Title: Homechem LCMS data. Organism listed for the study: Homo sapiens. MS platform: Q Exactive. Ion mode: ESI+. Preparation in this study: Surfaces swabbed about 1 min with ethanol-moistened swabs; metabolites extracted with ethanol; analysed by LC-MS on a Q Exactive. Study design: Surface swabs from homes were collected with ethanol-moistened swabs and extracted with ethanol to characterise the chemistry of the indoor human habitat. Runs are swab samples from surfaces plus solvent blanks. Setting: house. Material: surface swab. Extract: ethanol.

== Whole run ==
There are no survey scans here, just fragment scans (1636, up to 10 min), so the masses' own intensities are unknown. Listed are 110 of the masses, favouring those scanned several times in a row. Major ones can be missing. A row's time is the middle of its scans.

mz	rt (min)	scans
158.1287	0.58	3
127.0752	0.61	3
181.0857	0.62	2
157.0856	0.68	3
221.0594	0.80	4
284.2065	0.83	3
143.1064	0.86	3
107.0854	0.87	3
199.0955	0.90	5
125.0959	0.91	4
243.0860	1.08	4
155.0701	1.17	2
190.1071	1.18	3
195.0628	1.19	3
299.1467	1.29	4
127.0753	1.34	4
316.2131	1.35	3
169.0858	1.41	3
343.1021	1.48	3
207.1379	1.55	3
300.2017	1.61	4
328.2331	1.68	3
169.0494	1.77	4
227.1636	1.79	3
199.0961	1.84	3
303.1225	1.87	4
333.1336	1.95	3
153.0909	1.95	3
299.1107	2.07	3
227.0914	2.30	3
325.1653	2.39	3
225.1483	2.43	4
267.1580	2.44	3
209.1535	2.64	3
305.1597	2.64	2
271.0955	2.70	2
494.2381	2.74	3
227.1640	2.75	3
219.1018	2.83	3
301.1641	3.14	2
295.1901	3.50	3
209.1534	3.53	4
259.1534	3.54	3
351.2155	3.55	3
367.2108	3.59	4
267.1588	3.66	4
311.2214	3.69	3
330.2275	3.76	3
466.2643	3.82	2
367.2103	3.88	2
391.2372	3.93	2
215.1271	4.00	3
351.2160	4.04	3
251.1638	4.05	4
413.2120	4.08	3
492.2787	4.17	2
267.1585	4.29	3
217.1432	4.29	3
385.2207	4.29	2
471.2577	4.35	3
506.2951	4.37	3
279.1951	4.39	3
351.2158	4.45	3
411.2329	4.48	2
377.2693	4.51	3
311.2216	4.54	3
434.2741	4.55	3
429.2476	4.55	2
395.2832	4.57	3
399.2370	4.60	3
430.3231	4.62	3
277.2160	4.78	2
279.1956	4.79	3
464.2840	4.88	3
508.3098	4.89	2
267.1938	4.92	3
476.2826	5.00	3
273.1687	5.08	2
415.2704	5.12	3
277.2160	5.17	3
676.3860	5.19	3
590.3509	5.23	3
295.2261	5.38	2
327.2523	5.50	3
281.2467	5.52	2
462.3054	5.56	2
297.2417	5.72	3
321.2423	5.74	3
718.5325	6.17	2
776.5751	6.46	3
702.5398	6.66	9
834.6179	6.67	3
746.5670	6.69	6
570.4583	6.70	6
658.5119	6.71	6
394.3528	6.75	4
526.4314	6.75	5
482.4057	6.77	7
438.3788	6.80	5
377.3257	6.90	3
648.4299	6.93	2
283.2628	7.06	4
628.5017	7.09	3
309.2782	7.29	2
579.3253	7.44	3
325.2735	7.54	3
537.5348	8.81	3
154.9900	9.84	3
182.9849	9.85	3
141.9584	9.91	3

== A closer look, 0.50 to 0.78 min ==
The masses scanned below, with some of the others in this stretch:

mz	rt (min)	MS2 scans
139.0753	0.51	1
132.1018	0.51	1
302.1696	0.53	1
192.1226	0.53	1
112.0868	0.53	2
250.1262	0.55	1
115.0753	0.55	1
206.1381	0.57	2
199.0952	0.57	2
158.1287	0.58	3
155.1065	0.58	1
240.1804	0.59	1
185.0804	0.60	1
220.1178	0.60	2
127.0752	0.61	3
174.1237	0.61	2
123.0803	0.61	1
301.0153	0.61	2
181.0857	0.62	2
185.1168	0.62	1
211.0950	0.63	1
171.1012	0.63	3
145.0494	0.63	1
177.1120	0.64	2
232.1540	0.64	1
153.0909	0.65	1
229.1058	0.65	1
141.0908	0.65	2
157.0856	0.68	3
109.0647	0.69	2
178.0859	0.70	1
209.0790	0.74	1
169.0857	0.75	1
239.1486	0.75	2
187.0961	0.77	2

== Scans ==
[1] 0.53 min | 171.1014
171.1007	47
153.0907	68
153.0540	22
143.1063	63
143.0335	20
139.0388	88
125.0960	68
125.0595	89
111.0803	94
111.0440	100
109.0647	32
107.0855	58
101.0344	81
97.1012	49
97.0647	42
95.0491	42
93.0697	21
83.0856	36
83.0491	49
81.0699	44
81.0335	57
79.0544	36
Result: Ion C9H15O3+, likely [M+H]+ of C9H14O3; structure open. Estimated probability 0.86.
Possible structures for C9H14O3 [M+H]+ (probability):
  4-hydroxybut-2-enyl 2-methylbut-2-enoate, CC=C(C)C(=O)OCC=CCO, p=16%
  4-hydroxybut-2-enyl 3-methylbut-2-enoate, CC(C)=CC(=O)OCC=CCO, p=6%
  none of these, p=78%
Assigned peaks:
  79.0544: C6H7+ loss of C3H8O3
  81.0335: C5H5O+ loss of C4H10O2
  81.0699: C6H9+ loss of C3H6O3
  83.0491: C5H7O+ loss of C4H8O2
  83.0856: C6H11+ loss of C3H4O3
  93.0697: C7H9+ loss of C2H6O3
  95.0491: C6H7O+ loss of C3H8O2
  97.0647: C6H9O+ loss of C3H6O2
  97.1012: C7H13+ loss of C2H2O3
  107.0855: C8H11+ loss of CH2O2 + H2O
  109.0647: C7H9O+ loss of C2H6O2
  111.0440: C6H7O2+ loss of C3H8O
  111.0803: C7H11O+ loss of C2H4O2
  125.0595: C7H9O2+ loss of C2H6O
  143.1063: C8H15O2+ loss of CO
  153.0907: C9H13O2+ loss of H2O
  171.1007: precursor

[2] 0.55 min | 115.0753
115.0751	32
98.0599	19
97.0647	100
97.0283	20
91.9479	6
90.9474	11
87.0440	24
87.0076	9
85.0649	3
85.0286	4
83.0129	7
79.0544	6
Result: Ion C6H11O2+, likely [M+H]+ of C6H10O2; structure open. Estimated probability 0.97.
Possible structures for C6H10O2 [M+H]+ (probability):
  3-hexenoic acid, CCC=CCC(=O)O, p=7%
  Adipaldehyde, O=CCCCCC=O, p=6%
  4-methyl-2-oxopentanal, CC(C)CC(=O)C=O, p=5%
  2,3-hexanedione, CCCC(=O)C(C)=O, p=5%
  Hexane-2,5-dione, CC(=O)CCC(C)=O, p=4%
  none of these, p=73%
Assigned peaks:
  79.0544: C6H7+ loss of 2 H2O
  87.0440: C4H7O2+ loss of C2H4
  97.0647: C6H9O+ loss of H2O
  115.0751: precursor

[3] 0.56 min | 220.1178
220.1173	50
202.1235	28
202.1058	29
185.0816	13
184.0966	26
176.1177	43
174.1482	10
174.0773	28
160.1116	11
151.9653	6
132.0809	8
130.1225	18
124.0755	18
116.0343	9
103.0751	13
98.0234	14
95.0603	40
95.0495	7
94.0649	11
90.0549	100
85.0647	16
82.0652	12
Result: Likely pantothenic acid, CC(C)(CO)C(O)C(=O)NCCC(=O)O (C9H17NO5, [M+H]+). Estimated probability 0.88.
Possible structures for C9H17NO5 [M+H]+ (probability):
  pantothenic acid, CC(C)(CO)C(O)C(=O)NCCC(=O)O, p=88%
  none of these, p=12%
Assigned peaks:
  82.0652: C5H8N+
  85.0647: C5H9O+
  90.0549: C3H8NO2+
  94.0649: C6H8N+
  95.0495: C6H7O+
  98.0234: C4H4NO2+
  103.0751: C5H11O2+ from *C(O)C(C)(C)CO
  116.0343: C4H6NO3+ from *C(=O)NCCC(=O)O
  124.0755: C7H10NO+
  130.1225: C7H16NO+ loss of C2H2O4
  184.0966: C9H14NO3+ loss of 2 H2O
  185.0816: C9H13O4+ loss of H2O + NH3
  220.1173: precursor

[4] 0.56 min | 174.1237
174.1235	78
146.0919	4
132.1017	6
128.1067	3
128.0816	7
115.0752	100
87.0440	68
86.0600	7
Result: Ion C7H16N3O2+, likely [M+H]+ of C7H15N3O2; structure open. Estimated probability 0.99. Likely class: Carboxylic acids and derivatives.
Possible structures for C7H15N3O2 [M+H]+ (probability):
  ethyl 4-(diaminomethylideneamino)butanoate, CCOC(=O)CCCNC(=N)N (in silico), p=17%
  none of these, p=83%
Assigned peaks:
  86.0600: C4H8NO+ loss of C3H8N2O
  87.0440: C4H7O2+ loss of C3H9N3
  115.0752: C6H11O2+ loss of CH5N3
  128.0816: C5H10N3O+ loss of C2H6O
  132.1017: C6H14NO2+ loss of CH2N2
  174.1235: precursor

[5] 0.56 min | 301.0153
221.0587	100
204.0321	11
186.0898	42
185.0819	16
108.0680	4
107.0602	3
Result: Formula candidates: C10H10ClN4O3S+, score 0.34. Losses from the precursor: SO3 to 221.0587.

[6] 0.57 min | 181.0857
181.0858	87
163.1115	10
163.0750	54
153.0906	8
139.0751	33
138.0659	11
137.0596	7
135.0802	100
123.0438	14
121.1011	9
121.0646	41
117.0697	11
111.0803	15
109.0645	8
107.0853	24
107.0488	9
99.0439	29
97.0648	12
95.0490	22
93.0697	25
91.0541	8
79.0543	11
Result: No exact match. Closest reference: 3,4-dihydroxyphenylglycol, OCC(O)c1ccc(O)c(O)c1 ([M+H-H2O]+ 153.0546), shifted by +28.0313 (+C2H4). Ion formula C10H13O3+. Treat the relationship as a lead only.
Assigned peaks:
  79.0543: C6H7+
  93.0697: C7H9+ loss of C3H4O3
  95.0490: C6H7O+ loss of C4H6O2
  97.0648: C6H9O+ loss of C4H4O2
  107.0488: C7H7O+ loss of C3H6O2
  107.0853: C8H11+ loss of C2H2O3
  111.0803: C7H11O+ loss of C3H2O2
  121.0646: C8H9O+ loss of C2H4O2
  123.0438: C7H7O2+ loss of C3H6O
  137.0596: C8H9O2+ loss of C2H4O
  139.0751: C8H11O2+ loss of C2H2O
  153.0906: C9H13O2+ loss of CO
  163.0750: C10H11O2+ loss of H2O
  181.0858: precursor

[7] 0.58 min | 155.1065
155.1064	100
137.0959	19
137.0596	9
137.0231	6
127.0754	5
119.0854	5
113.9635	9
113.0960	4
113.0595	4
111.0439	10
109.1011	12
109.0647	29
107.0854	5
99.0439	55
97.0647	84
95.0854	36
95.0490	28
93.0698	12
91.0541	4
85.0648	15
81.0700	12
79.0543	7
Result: The ion is C9H15O2+. Estimated probability 1.00.
Assigned peaks:
  79.0543: C6H7+ loss of C3H8O2
  81.0700: C6H9+ loss of C3H6O2
  85.0648: C5H9O+ loss of C4H6O
  91.0541: C7H7+
  93.0698: C7H9+ loss of C2H6O2
  95.0490: C6H7O+ loss of C3H8O
  95.0854: C7H11+ loss of C2H4O2
  97.0647: C6H9O+ loss of C3H6O
  99.0439: C5H7O2+ loss of C4H8
  107.0854: C8H11+ loss of CH4O2
  109.0647: C7H9O+ loss of C2H6O
  109.1011: C8H13+ loss of CH2O2
  111.0439: C6H7O2+ loss of C3H8
  113.0595: C6H9O2+ loss of C3H6
  113.0960: C7H13O+ loss of C2H2O
  119.0854: C9H11+ loss of 2 H2O
  127.0754: C7H11O2+ loss of C2H4
  137.0959: C9H13O+ loss of H2O
  155.1064: precursor

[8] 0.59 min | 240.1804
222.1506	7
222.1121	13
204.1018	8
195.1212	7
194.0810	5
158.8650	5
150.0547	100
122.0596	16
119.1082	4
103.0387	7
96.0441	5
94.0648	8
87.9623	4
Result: The ion is C10H26NO5+. This scan alone may not settle the call.

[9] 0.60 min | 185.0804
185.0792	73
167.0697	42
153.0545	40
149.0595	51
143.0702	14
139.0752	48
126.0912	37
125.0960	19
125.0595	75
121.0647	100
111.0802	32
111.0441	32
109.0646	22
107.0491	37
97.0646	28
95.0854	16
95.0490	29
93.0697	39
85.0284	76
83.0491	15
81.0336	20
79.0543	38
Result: The ion is C9H13O4+. Estimated probability 1.00.
Assigned peaks:
  79.0543: C6H7+
  81.0336: C5H5O+
  83.0491: C5H7O+
  85.0284: C4H5O2+
  93.0697: C7H9+ loss of C2H4O4
  95.0490: C6H7O+ loss of C3H6O3
  95.0854: C7H11+ loss of C2H2O4
  97.0646: C6H9O+ loss of C3H4O3
  107.0491: C7H7O+ loss of C2H6O3
  109.0646: C7H9O+ loss of C2H4O3
  111.0441: C6H7O2+ loss of C3H6O2
  111.0802: C7H11O+ loss of C2H2O3
  121.0647: C8H9O+ loss of CH2O2 + H2O
  125.0595: C7H9O2+ loss of C2H4O2
  139.0752: C8H11O2+ loss of CH2O2
  143.0702: C7H11O3+ loss of C2H2O
  149.0595: C9H9O2+ loss of 2 H2O
  153.0545: C8H9O3+ loss of CH4O
  167.0697: C9H11O3+ loss of H2O
  185.0792: precursor

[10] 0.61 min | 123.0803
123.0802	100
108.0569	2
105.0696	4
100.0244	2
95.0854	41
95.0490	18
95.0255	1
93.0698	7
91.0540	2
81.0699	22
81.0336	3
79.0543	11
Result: The ion is C8H11O+. Estimated probability 1.00.
Possible structures for C8H10O [M+H]+ (probability):
  2-Methylbenzyl alcohol, Cc1ccccc1CO, p=10%
  none of these, p=90%
Assigned peaks:
  79.0543: C6H7+ loss of C2H4O
  81.0336: C5H5O+ loss of C3H6
  81.0699: C6H9+ loss of C2H2O
  93.0698: C7H9+ loss of CH2O
  95.0490: C6H7O+ loss of C2H4
  95.0854: C7H11+ loss of CO
  105.0696: C8H9+ loss of H2O

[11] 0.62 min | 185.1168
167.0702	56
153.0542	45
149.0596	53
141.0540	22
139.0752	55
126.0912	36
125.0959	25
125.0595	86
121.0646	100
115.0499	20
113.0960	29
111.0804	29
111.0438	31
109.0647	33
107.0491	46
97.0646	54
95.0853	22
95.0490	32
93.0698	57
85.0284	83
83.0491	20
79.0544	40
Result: Ion C10H17O3+, likely [M+H]+ of C10H16O3; structure open. Estimated probability 0.80.
Assigned peaks:
  79.0544: C6H7+
  83.0491: C5H7O+
  85.0284: C4H5O2+
  93.0698: C7H9+ loss of C3H8O3
  95.0490: C6H7O+ loss of C4H10O2
  95.0853: C7H11+ loss of C3H6O3
  97.0646: C6H9O+ loss of C4H8O2
  107.0491: C7H7O+
  109.0647: C7H9O+ loss of C3H8O2
  111.0438: C6H7O2+ loss of C4H10O
  111.0804: C7H11O+ loss of C3H6O2
  113.0960: C7H13O+ loss of C3H4O2
  121.0646: C8H9O+
  125.0595: C7H9O2+ loss of C3H8O
  139.0752: C8H11O2+ loss of C2H6O
  141.0540: C7H9O3+ loss of C3H8

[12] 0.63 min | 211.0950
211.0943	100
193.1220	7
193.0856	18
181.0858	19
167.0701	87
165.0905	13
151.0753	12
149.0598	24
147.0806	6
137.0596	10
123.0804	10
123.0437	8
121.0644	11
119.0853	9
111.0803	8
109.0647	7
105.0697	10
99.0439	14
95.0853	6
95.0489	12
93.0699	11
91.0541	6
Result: Best ion formula, uncertain: C9H16NaO4+. This scan alone may not settle the call.

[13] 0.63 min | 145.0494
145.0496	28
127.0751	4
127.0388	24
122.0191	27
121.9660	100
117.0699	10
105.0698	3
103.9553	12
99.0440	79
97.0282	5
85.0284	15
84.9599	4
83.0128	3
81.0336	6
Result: The ion is C6H9O4+.

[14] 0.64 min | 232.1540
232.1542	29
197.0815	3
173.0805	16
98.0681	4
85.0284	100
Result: The ion is C11H22NO4+. Estimated probability 1.00.
Assigned peaks:
  85.0284: C4H5O2+
  173.0805: C8H13O4+ loss of C3H9N
  232.1542: precursor

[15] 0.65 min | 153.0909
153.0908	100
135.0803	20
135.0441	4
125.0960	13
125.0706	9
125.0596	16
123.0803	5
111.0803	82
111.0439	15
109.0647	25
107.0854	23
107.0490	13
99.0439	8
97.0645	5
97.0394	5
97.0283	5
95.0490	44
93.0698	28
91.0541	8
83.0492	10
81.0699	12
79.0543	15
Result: The ion is C9H13O2+. Estimated probability 1.00.
Assigned peaks:
  79.0543: C6H7+ loss of C3H6O2
  81.0699: C6H9+ loss of C3H4O2
  83.0492: C5H7O+ loss of C4H6O
  91.0541: C7H7+ loss of C2H6O2
  93.0698: C7H9+ loss of C2H4O2
  95.0490: C6H7O+ loss of C3H6O
  97.0283: C5H5O2+ loss of C4H8
  97.0645: C6H9O+ loss of C3H4O
  99.0439: C5H7O2+ loss of C4H6
  107.0490: C7H7O+ loss of C2H6O
  107.0854: C8H11+ loss of CH2O2
  109.0647: C7H9O+ loss of C2H4O
  111.0439: C6H7O2+ loss of C3H6
  111.0803: C7H11O+ loss of C2H2O
  125.0596: C7H9O2+ loss of C2H4
  153.0908: precursor

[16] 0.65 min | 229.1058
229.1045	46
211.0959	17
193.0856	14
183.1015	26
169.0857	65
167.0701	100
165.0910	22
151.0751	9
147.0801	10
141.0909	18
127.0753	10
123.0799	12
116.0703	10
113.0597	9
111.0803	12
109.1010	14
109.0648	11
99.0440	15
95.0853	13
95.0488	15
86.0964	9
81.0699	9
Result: Ion C11H17O5+, likely [M+H]+ of C11H16O5; structure open. This scan alone may not settle the call. Estimated probability 0.76.
Assigned peaks:
  81.0699: C6H9+
  95.0488: C6H7O+
  95.0853: C7H11+
  99.0440: C5H7O2+
  109.0648: C7H9O+
  109.1010: C8H13+
  111.0803: C7H11O+
  113.0597: C6H9O2+
  127.0753: C7H11O2+
  141.0909: C8H13O2+ loss of C3H4O3
  147.0801: C10H11O+
  151.0751: C9H11O2+ loss of C2H6O3
  165.0910: C10H13O2+ loss of CH2O2 + H2O
  167.0701: C9H11O3+ loss of C2H6O2
  169.0857: C9H13O3+ loss of C2H4O2
  183.1015: C10H15O3+ loss of CH2O2
  193.0856: C11H13O3+ loss of 2 H2O
  211.0959: C11H15O4+ loss of H2O
  229.1045: precursor

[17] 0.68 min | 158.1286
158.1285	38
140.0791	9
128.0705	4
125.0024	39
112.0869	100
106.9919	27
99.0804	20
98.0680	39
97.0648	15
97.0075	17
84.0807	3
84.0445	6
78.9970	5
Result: Best ion formula, uncertain: C7H16N3O+. Estimated probability 0.75.
Assigned peaks:
  84.0445: C4H6NO+ loss of C3H10N2
  97.0648: C6H9O+ loss of CH7N3
  99.0804: C6H11O+ loss of CH5N3
  112.0869: C5H10N3+ loss of C2H6O
  158.1285: precursor

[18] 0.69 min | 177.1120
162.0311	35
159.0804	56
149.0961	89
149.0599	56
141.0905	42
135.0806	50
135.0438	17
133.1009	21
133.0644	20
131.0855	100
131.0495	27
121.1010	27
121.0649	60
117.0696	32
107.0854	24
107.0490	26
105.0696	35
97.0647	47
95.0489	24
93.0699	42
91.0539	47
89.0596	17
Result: Ion C8H17O4+, likely [M+H]+ of C8H16O4; structure open.

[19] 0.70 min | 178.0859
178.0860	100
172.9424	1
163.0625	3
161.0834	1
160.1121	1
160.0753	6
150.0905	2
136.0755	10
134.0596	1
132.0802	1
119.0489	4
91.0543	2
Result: Ion C10H12NO2+, likely [M+H]+ of C10H11NO2; structure open. Estimated probability 0.90.
Possible structures for C10H11NO2 [M+H]+ (probability):
  5-Hydroxytryptophol, OCCc1c[nH]c2ccc(O)cc12, p=14%
  none of these, p=86%
Assigned peaks:
  91.0543: C7H7+ loss of C3H5NO2
  119.0489: C8H7O+ loss of C2H5NO
  132.0802: C9H10N+ loss of CH2O2
  134.0596: C8H8NO+ loss of C2H4O
  136.0755: C8H10NO+ loss of C2H2O
  150.0905: C9H12NO+ loss of CO
  160.0753: C10H10NO+ loss of H2O
  163.0625: C9H9NO2+•
  178.0860: precursor

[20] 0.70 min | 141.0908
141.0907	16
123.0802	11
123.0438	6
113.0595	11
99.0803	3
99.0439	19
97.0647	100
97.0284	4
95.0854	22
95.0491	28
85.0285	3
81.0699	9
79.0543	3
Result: The ion is C8H13O2+. Estimated probability 1.00.
Assigned peaks:
  81.0699: C6H9+ loss of C2H4O2
  95.0491: C6H7O+ loss of C2H6O
  95.0854: C7H11+ loss of CH2O2
  97.0284: C5H5O2+ loss of C3H8
  97.0647: C6H9O+ loss of C2H4O
  99.0439: C5H7O2+ loss of C3H6
  113.0595: C6H9O2+ loss of C2H4
  141.0907: precursor

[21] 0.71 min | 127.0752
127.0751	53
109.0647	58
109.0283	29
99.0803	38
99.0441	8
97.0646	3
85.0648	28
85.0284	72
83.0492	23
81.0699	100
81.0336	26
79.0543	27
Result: The ion is C7H11O2+. Estimated probability 1.00.
Assigned peaks:
  79.0543: C6H7+ loss of CH4O2
  81.0336: C5H5O+ loss of C2H6O
  81.0699: C6H9+ loss of CH2O2
  83.0492: C5H7O+ loss of C2H4O
  85.0284: C4H5O2+ loss of C3H6
  85.0648: C5H9O+ loss of C2H2O
  99.0441: C5H7O2+ loss of C2H4
  99.0803: C6H11O+ loss of CO
  109.0647: C7H9O+ loss of H2O
  127.0751: precursor

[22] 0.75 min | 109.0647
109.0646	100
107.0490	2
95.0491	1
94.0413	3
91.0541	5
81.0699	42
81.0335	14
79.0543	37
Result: The ion is C7H9O+. Estimated probability 1.00.
Assigned peaks:
  79.0543: C6H7+ loss of CH2O
  81.0335: C5H5O+ loss of C2H4
  81.0699: C6H9+ loss of CO
  91.0541: C7H7+ loss of H2O
  109.0646: precursor

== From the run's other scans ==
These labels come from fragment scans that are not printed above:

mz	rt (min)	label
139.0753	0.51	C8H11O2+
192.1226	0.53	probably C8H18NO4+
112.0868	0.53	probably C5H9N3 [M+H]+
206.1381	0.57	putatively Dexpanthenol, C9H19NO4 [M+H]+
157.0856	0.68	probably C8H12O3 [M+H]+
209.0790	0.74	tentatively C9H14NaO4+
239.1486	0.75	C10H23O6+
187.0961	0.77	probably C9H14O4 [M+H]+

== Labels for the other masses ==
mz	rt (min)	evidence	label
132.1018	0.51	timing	probably [M+NH4]+ of the molecule that gives 115.0753 (C6H10O2)
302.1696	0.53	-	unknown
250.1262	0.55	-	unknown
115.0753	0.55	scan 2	probably C6H10O2 [M+H]+
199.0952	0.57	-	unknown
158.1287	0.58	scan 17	tentatively C7H16N3O+
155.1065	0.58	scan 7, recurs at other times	C9H15O2+ (perhaps background, or a peak's tail)
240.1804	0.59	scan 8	probably C10H26NO5+
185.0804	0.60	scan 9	C9H13O4+
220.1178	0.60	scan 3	likely pantothenic acid, C9H17NO5 [M+H]+
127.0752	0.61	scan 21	C7H11O2+
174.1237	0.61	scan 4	probably C7H15N3O2 [M+H]+
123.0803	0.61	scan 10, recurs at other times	C8H11O+ (perhaps background, or a peak's tail)
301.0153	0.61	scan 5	unknown
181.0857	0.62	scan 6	C10H13O3+
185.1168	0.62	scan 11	probably C10H16O3 [M+H]+
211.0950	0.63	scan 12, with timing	tentatively C9H16NaO4+, though it may just be [M+H-H2O]+ of the molecule that gives 229.1058 (C11H16O5)
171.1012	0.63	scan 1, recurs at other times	probably C9H14O3 [M+H]+ (perhaps background, or a peak's tail)
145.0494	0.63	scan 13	probably C6H9O4+
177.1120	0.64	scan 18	probably C8H16O4 [M+H]+
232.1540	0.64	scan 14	C11H22NO4+
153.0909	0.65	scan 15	C9H13O2+
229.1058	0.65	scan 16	probably C11H16O5 [M+H]+
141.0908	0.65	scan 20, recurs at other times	C8H13O2+ (perhaps background, or a peak's tail)
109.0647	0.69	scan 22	C7H9O+
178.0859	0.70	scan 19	probably C10H11NO2 [M+H]+
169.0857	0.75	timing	probably [M+H-H2O]+ of the molecule that gives 187.0961 (C9H14O4)

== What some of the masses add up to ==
- At 0.55 min, 2 masses probably come from one molecule, C6H10O2: 115.0753 [M+H]+ and 132.1018 [M+NH4]+.
- At 0.77 min, 2 masses probably come from one molecule, C9H14O4: 187.0961 [M+H]+ and 169.0857 [M+H-H2O]+.